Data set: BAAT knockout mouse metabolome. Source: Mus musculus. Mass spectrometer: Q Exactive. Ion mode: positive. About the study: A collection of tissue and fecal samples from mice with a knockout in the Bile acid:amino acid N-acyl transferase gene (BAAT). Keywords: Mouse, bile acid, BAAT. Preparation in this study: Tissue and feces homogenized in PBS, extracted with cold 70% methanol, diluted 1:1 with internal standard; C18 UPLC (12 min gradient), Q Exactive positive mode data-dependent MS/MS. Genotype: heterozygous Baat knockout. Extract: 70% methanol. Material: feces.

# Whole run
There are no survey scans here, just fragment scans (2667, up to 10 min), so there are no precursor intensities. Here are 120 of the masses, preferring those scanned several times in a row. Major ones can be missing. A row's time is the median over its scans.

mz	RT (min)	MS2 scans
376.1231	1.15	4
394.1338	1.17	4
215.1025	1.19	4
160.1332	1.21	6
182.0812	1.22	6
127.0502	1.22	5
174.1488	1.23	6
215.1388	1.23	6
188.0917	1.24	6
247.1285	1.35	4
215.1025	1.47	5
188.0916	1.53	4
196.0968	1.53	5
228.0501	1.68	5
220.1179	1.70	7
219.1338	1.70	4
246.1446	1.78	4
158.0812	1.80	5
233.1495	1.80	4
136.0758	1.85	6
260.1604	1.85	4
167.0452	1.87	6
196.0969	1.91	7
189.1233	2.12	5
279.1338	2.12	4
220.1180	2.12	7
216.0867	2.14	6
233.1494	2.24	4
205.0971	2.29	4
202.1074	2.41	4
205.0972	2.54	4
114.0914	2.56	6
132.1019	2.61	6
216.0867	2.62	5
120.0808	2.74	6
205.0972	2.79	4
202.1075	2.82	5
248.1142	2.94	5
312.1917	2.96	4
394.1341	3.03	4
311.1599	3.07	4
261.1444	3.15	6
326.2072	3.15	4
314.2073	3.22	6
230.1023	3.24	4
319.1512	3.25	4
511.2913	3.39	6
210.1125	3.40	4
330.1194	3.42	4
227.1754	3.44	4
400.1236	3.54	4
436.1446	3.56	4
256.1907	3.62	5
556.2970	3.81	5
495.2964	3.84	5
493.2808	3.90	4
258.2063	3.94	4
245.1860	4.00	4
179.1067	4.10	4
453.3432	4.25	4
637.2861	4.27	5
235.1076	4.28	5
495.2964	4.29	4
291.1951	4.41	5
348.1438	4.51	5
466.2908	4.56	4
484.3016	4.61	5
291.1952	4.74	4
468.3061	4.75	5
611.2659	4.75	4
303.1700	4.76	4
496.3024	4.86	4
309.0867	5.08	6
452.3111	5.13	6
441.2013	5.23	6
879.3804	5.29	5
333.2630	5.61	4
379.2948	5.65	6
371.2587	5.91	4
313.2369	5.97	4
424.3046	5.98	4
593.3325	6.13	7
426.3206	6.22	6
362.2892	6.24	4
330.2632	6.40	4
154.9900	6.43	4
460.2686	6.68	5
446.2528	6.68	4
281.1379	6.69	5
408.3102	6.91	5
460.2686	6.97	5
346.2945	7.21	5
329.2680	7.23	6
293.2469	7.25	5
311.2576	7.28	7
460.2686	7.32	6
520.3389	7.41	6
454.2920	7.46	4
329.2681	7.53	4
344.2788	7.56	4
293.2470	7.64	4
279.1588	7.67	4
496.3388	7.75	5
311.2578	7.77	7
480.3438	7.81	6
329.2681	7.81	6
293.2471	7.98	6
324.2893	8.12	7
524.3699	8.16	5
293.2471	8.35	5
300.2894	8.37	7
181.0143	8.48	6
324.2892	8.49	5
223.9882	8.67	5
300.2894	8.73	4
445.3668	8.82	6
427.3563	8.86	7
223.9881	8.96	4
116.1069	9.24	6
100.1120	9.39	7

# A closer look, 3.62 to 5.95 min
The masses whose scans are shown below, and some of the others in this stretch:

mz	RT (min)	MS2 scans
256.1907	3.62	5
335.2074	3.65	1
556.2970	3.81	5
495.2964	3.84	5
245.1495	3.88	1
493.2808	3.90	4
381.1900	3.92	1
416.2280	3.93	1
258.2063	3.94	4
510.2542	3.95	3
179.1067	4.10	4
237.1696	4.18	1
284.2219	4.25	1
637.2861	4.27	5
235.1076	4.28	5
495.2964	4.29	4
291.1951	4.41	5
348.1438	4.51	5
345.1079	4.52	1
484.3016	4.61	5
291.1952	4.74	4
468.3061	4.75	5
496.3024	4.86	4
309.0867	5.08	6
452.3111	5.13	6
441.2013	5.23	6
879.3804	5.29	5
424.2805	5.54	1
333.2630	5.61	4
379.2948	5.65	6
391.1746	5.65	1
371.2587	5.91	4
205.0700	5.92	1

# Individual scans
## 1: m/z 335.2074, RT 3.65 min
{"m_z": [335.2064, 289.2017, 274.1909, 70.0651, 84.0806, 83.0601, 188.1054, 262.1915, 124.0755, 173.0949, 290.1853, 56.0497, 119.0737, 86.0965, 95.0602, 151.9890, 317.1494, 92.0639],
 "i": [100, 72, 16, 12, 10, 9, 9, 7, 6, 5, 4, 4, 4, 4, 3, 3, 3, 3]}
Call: Ion C17H27N4O3+; neutral C17H26N4O3, RDBE 7; structure open.
Peaks: 335.2064 C17H27N4O3+ precursor | 290.1853 C16H24N3O2+ loss of CH3NO | 289.2017 C16H25N4O+ loss of CH2O2 | 274.1909 C16H24N3O+ loss of CH3NO2 | 262.1915 C15H24N3O+ loss of C2H3NO2 | 188.1054 C10H12N4+• | 124.0755 C7H10NO+ | 95.0602 C5H7N2+ | 86.0965 C5H12N+ | 84.0806 C5H10N+ | 83.0601 C4H7N2+ | 70.0651 C4H8N+ | 56.0497 C3H6N+

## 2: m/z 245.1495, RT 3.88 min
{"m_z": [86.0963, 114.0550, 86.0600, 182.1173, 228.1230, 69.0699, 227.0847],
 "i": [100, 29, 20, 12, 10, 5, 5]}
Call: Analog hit: gamma-Glutamylleucine | CC(C)CC(N=C(O)CCC(N)C(=O)O)C(=O)O | [M+H]+ | delta -15.9949 | -O. (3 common, 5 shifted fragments) Formula C11H20N2O4, [M+H]+. The formula is firmer than the structure.
Peaks: 228.1230 C11H18NO4+ loss of NH3 | 182.1173 C10H16NO2+ loss of CH5NO2 | 114.0550 C5H8NO2+ | 86.0963 C5H12N+ | 86.0600 C4H8NO+

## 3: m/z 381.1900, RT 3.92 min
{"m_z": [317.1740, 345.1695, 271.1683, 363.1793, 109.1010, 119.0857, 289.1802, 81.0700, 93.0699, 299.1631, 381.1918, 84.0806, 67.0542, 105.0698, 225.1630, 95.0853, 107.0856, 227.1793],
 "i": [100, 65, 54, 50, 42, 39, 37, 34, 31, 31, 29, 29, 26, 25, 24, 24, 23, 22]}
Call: Level 4: C20H29O7+.
Peaks: 381.1918 C20H29O7+ precursor | 363.1793 C20H27O6+ loss of H2O | 345.1695 C20H25O5+ loss of 2 H2O | 317.1740 C19H25O4+ loss of CH2O2 + H2O | 299.1631 C19H23O3+ | 289.1802 C18H25O3+ loss of C2H4O4 | 271.1683 C18H23O2+ | 227.1793 C17H23+ | 225.1630 C17H21+ | 119.0857 C9H11+ | 109.1010 C8H13+ | 107.0856 C8H11+ | 105.0698 C8H9+ | 95.0853 C7H11+ | 93.0699 C7H9+ | 81.0700 C6H9+ | 67.0542 C5H7+

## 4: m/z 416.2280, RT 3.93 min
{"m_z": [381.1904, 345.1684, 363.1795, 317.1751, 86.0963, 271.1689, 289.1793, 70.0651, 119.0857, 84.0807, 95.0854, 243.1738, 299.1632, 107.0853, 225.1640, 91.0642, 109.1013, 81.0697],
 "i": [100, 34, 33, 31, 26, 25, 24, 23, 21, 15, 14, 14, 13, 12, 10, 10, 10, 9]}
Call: Ion formula C20H34NO8+; adduct and structure open. Class: Carboxylic acids and derivatives.
Peaks: 381.1904 C20H29O7+ loss of H2O + NH3 | 363.1795 C20H27O6+ loss of 2 H2O + NH3 | 345.1684 C20H25O5+ | 317.1751 C19H25O4+ | 299.1632 C19H23O3+ | 289.1793 C18H25O3+ | 271.1689 C18H23O2+ | 243.1738 C17H23O+ | 225.1640 C17H21+ | 119.0857 C9H11+ | 109.1013 C8H13+ | 107.0853 C8H11+ | 95.0854 C7H11+ | 81.0697 C6H9+

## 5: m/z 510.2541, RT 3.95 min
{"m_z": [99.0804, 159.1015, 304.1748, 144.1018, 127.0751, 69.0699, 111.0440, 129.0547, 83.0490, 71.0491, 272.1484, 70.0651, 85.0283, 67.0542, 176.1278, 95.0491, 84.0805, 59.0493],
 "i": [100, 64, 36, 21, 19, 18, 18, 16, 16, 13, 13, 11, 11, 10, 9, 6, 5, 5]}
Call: The ion is best explained as C22H40NO12+.
Peaks: 304.1748 C14H26NO6+ | 272.1484 C13H22NO5+ | 176.1278 C8H18NO3+ | 159.1015 C8H15O3+ | 144.1018 C7H14NO2+ | 129.0547 C6H9O3+ | 127.0751 C7H11O2+ | 111.0440 C6H7O2+ | 99.0804 C6H11O+ | 95.0491 C6H7O+ | 85.0283 C4H5O2+ | 84.0805 C5H10N+ | 83.0490 C5H7O+ | 71.0491 C4H7O+ | 70.0651 C4H8N+ | 69.0699 C5H9+ | 67.0542 C5H7+ | 59.0493 C3H7O+

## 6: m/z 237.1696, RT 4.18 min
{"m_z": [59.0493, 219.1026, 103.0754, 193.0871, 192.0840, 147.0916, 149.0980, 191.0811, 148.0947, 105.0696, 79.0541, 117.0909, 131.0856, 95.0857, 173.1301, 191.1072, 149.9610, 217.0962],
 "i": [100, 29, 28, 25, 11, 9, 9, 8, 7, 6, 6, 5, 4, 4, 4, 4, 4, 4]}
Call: Ion C11H25O5+, likely [M+H]+ of C11H24O5; structure open. Class: Organooxygen compounds.
Structure candidates for C11H24O5 [M+H]+, most likely first: 8% COCCOCCCOCCOCCOC (in silico) | 5% COCCOCCOCC(C)OCCOC (in silico) | 87% something else
Peaks: 117.0909 C6H13O2+ | 105.0696 C8H9+ | 103.0754 C5H11O2+ | 95.0857 C7H11+ | 79.0541 C6H7+ | 59.0493 C3H7O+

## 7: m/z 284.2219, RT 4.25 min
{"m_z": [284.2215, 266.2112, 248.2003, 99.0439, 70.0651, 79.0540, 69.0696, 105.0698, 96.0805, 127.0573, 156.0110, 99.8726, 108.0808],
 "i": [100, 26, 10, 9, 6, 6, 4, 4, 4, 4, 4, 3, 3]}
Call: Ion C16H30NO3+, likely [M+H]+ of C16H29NO3; structure open.
Peaks: 284.2215 C16H30NO3+ precursor | 266.2112 C16H28NO2+ loss of H2O | 248.2003 C16H26NO+ loss of 2 H2O | 108.0808 C7H10N+ | 105.0698 C8H9+ | 99.0439 C5H7O2+ | 96.0805 C6H10N+ | 79.0540 C6H7+ | 70.0651 C4H8N+ | 69.0696 C5H9+

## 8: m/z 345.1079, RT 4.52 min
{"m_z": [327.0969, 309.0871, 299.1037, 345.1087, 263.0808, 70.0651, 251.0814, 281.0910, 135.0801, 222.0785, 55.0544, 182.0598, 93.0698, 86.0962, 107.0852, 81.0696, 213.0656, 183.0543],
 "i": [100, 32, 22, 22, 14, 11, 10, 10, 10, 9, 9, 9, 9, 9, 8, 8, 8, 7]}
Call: Best ion formula, uncertain: C17H17N2O6+.
Structure candidates for C17H16N2O6 [M+H]+, most likely first: 8% O=CC(O)C(O)C(O)C(O)C(=O)c1nccc2c1[nH]c1ccccc12 (in silico) | 4% O=Cc1cc2c([nH]c3ccccc32)c(C(=O)C(O)C(O)C(O)CO)n1 (in silico) | 88% something else
Peaks: 345.1087 C17H17N2O6+ precursor | 327.0969 C17H15N2O5+ loss of H2O | 309.0871 C17H13N2O4+ loss of 2 H2O | 281.0910 C16H13N2O3+ loss of CH2O2 + H2O | 263.0808 C16H11N2O2+ | 251.0814 C15H11N2O2+ loss of C2H6O4 | 213.0656 C12H9N2O2+ | 183.0543 C11H7N2O+ | 182.0598 C12H8NO+ | 135.0801 C9H11O+ | 107.0852 C8H11+ | 93.0698 C7H9+ | 81.0696 C6H9+ | 70.0651 C4H8N+ | 55.0544 C4H7+

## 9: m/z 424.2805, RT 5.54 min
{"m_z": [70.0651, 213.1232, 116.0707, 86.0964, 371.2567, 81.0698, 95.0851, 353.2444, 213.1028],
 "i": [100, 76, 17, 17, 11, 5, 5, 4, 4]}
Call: Ion C22H38N3O5+, likely [M+H]+ of C22H37N3O5; structure open. Class: Polypeptides.
Peaks: 371.2567 C22H33N3O2+• | 353.2444 C19H33N2O4+ loss of C3H5NO | 213.1232 C10H17N2O3+ | 116.0707 C5H10NO2+ | 95.0851 C7H11+ | 86.0964 C5H12N+ | 81.0698 C6H9+ | 70.0651 C4H8N+

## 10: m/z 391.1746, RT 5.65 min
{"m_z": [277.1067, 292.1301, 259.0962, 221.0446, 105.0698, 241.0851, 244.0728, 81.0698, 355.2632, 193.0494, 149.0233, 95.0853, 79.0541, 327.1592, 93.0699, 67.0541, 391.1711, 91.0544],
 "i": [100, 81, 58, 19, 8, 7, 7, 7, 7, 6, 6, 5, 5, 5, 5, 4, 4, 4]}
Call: Ion C21H27O7+, likely [M+H]+ of C21H26O7; structure open.
Peaks: 391.1711 C21H27O7+ precursor | 327.1592 C20H23O4+ loss of CH2O2 + H2O | 292.1301 C16H20O5+• | 277.1067 C15H17O5+ | 259.0962 C15H15O4+ | 241.0851 C15H13O3+ | 221.0446 C11H9O5+ | 193.0494 C10H9O4+ | 149.0233 C8H5O3+ | 105.0698 C8H9+ | 95.0853 C7H11+ | 93.0699 C7H9+ | 81.0698 C6H9+ | 79.0541 C6H7+ | 67.0541 C5H7+

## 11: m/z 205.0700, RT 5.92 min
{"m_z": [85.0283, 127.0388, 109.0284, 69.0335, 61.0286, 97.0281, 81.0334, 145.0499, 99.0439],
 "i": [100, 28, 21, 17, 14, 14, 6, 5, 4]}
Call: Ion formula C8H13O6+; adduct and structure open.
Peaks: 145.0499 C6H9O4+ loss of C2H4O2 | 127.0388 C6H7O3+ loss of C2H6O3 | 109.0284 C6H5O2+ | 97.0281 C5H5O2+ | 85.0283 C4H5O2+ | 81.0334 C5H5O+ | 69.0335 C4H5O+ | 61.0286 C2H5O2+

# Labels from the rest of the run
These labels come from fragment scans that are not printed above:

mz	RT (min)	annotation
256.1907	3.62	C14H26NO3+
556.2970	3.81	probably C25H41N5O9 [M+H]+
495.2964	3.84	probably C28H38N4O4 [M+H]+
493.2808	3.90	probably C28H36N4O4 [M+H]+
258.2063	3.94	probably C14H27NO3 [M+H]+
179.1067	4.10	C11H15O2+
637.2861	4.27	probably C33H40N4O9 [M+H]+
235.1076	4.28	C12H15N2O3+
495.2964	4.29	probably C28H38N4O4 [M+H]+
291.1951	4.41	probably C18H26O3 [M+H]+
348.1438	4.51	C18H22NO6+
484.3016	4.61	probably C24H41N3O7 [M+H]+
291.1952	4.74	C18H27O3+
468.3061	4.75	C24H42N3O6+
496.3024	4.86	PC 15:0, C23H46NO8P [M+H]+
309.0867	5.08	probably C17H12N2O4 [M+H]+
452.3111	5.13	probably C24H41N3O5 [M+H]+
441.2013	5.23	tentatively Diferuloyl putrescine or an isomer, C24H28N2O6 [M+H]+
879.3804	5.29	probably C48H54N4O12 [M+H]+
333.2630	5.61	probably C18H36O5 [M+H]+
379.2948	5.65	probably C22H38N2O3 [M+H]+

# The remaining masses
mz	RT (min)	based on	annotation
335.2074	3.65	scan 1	C17H27N4O3+
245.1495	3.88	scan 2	probably C11H20N2O4 [M+H]+
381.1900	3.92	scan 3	C20H29O7+
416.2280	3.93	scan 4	C20H34NO8+
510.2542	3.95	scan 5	C22H40NO12+
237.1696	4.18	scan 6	probably C11H24O5 [M+H]+
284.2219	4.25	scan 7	probably C16H29NO3 [M+H]+
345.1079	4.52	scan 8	tentatively C17H17N2O6+
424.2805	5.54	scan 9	probably C22H37N3O5 [M+H]+
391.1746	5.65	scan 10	probably C21H26O7 [M+H]+
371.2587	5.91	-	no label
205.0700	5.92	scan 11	C8H13O6+